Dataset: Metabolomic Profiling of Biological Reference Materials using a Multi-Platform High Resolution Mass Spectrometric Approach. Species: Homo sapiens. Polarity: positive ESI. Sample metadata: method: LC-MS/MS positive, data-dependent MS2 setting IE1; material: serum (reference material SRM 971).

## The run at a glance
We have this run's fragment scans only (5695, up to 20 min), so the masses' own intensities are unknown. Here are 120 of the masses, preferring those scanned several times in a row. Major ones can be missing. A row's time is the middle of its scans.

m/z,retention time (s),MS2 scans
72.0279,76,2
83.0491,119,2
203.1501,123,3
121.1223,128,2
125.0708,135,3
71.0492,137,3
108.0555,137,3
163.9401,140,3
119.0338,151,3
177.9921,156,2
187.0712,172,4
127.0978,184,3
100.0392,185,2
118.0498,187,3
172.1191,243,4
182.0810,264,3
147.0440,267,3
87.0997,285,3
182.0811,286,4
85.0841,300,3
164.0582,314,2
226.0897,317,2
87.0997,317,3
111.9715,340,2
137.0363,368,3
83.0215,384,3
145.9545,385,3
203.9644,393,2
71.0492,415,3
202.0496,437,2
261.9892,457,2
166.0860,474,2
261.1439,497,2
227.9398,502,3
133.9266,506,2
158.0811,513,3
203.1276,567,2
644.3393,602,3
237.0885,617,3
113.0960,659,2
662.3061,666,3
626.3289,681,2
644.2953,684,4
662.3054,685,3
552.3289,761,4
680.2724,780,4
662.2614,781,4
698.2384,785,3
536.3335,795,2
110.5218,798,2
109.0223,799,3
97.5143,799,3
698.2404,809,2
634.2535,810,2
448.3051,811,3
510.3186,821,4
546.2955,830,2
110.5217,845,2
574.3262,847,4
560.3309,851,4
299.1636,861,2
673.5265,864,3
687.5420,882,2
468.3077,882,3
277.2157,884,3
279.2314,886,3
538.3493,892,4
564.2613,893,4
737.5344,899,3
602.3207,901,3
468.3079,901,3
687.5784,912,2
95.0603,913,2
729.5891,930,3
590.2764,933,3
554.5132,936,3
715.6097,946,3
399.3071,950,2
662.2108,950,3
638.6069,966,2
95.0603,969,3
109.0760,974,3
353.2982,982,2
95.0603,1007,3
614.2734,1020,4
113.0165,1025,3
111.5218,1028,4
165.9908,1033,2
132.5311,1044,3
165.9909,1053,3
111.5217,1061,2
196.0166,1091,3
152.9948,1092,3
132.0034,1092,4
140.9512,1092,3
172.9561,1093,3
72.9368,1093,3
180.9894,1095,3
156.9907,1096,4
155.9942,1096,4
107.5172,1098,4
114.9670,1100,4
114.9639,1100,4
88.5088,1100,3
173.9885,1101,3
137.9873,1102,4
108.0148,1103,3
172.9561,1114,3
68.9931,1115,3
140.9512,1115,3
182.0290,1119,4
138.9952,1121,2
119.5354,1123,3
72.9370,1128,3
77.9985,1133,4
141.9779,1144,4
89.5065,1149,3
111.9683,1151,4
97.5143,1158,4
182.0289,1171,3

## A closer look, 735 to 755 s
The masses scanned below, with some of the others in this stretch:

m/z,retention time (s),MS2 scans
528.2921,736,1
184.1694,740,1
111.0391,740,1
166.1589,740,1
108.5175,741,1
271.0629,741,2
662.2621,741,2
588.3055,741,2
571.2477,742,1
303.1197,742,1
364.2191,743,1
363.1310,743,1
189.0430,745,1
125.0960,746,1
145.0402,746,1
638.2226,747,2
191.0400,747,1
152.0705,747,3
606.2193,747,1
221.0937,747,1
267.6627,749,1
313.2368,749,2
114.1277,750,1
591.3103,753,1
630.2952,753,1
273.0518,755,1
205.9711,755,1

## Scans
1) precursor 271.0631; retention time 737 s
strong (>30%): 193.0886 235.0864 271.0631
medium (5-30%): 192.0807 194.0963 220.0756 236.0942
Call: Ion C15H12ClN2O+, likely [M+H]+ of C15H11ClN2O; structure open. Class: Benzazepines.
Chance of each structure for C15H11ClN2O [M+H]+:
  N-chlorobenzo[b][1]benzazepine-11-carboxamide, O=C(NCl)N1c2ccccc2C=Cc2ccccc21 (0.46)
  N=C(OCl)N1c2ccccc2C=Cc2ccccc21 (in silico) (0.03)
  something else (0.51)

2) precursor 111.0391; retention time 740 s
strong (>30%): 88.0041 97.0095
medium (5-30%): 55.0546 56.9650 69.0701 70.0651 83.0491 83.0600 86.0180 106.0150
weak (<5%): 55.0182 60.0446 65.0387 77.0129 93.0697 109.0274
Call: No confident match or formula.

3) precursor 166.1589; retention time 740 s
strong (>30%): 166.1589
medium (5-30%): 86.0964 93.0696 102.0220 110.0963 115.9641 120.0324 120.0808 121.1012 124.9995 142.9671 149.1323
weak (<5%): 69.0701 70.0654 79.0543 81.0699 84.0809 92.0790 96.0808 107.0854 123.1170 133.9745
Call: Tentative composition C11H20N+.

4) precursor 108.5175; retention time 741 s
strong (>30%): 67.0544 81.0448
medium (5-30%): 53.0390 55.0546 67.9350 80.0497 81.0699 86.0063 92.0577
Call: Unassigned.

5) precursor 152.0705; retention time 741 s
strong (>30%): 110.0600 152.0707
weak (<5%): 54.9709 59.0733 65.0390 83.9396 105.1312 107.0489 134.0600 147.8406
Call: Assigned ions: 134.0600 C8H8NO+, 110.0600 C6H8NO+, 107.0489 C7H7O+. Composition C8H10NO2+; not identified further.

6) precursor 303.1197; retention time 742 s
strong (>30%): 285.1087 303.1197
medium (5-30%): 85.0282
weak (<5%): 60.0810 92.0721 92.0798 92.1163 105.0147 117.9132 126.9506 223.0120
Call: Fragment formulas: 285.1087 C15H18NaO4+, 85.0282 C4H5O2+. Composition C15H20NaO5+; not identified further.

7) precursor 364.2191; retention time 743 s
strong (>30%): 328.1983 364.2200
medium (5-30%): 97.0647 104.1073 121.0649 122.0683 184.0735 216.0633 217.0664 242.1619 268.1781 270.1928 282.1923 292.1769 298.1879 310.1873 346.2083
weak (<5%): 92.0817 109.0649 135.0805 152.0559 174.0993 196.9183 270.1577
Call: Tentative composition C21H31O5+. The selected precursor is its M+1 isotope peak.

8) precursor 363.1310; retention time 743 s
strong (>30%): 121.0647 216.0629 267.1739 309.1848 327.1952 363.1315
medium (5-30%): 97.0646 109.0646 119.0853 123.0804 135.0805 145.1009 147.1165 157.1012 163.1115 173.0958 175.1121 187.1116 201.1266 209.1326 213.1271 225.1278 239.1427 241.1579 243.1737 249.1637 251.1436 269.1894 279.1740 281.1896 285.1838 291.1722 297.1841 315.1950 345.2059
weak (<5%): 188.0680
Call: Composition C19H20N2NaO4+; not identified further. Another ion of the same compound would help confirm this.

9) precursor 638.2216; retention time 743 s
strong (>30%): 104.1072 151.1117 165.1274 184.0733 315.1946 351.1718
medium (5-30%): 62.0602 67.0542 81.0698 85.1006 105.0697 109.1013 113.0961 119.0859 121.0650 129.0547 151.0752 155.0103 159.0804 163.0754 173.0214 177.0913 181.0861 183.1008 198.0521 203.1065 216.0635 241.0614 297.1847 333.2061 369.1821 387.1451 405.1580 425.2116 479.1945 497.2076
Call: Low-mass fragments fit 165.1274 C11H17O+, 151.1117 C10H15O+, 129.0547 C6H9O3+, 109.1013 C8H13+, 104.1072 C5H14NO+.

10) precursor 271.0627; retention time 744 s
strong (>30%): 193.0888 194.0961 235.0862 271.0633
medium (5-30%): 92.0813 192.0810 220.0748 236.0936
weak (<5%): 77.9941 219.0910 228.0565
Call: Ion C15H12ClN2O+, likely [M+H]+ of C15H11ClN2O; structure open. Class: Benzazepines.
Chance of each structure for C15H11ClN2O [M+H]+:
  N-chlorobenzo[b][1]benzazepine-11-carboxamide, O=C(NCl)N1c2ccccc2C=Cc2ccccc21 (0.46)
  N=C(OCl)N1c2ccccc2C=Cc2ccccc21 (in silico) (0.03)
  something else (0.51)

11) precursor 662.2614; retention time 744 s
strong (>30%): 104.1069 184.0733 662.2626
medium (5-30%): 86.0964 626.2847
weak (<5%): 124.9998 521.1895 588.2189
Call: Low-mass fragments fit 104.1069 C5H14NO+, 86.0964 C5H12N+.

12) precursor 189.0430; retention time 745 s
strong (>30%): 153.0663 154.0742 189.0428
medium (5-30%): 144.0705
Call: Ion C7H10ClN2O2+, likely [M+H]+ of C7H9ClN2O2; structure open.

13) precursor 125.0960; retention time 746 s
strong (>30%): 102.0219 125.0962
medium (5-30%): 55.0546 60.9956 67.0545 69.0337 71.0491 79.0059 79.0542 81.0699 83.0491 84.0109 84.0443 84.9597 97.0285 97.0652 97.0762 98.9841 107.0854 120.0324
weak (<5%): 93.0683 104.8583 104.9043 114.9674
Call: Composition C8H13O+; not identified further.

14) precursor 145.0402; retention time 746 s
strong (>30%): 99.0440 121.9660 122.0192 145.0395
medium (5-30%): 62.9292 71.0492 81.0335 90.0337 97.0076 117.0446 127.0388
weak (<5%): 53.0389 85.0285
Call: Precursor loses CO to 117.0446. Low-mass fragments fit 117.0446 C7H5N2+, 90.0337 C6H4N+, 81.0335 C5H5O+, 71.0492 C4H7O+.

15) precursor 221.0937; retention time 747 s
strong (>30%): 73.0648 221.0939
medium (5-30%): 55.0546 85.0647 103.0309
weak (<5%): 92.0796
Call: Tentative composition C11H18KO2+. Another ion of the same compound would help confirm this.

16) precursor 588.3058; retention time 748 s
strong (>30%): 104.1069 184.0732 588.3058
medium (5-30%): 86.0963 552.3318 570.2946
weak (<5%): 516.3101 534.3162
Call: Formula candidates: C34H42N3O6+ 0.72. If right, neutral C34H41N3O6, [M+H]+. Precursor loses H2O to 570.2946. Low-mass fragments fit 104.1069 C5H14NO+, 86.0963 C5H12N+.

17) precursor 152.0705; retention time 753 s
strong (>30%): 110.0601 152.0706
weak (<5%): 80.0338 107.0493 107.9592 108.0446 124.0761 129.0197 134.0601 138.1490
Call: Composition C8H10NO2+; not identified further.

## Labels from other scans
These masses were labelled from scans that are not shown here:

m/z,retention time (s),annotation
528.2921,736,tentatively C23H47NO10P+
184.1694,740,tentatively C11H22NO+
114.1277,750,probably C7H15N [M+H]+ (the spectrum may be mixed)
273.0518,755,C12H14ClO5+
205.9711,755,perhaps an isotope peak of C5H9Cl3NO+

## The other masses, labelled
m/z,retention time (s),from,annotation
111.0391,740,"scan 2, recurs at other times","unlabelled (perhaps background, or a peak's tail)"
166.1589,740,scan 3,tentatively C11H20N+
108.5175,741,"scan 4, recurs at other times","unlabelled (perhaps background, or a peak's tail)"
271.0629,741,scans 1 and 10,probably C15H11ClN2O [M+H]+
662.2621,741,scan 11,unlabelled
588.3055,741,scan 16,unlabelled
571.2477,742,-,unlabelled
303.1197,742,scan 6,C15H20NaO5+
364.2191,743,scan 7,perhaps an isotope peak of C21H31O5+
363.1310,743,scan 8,probably C19H20N2NaO4+
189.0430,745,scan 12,probably C7H9ClN2O2 [M+H]+
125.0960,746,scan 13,probably C8H13O+
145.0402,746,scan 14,unlabelled
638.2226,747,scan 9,unlabelled
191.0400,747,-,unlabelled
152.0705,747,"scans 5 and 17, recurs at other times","C8H10NO2+ (perhaps background, or a peak's tail)"
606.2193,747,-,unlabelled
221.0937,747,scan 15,tentatively C11H18KO2+
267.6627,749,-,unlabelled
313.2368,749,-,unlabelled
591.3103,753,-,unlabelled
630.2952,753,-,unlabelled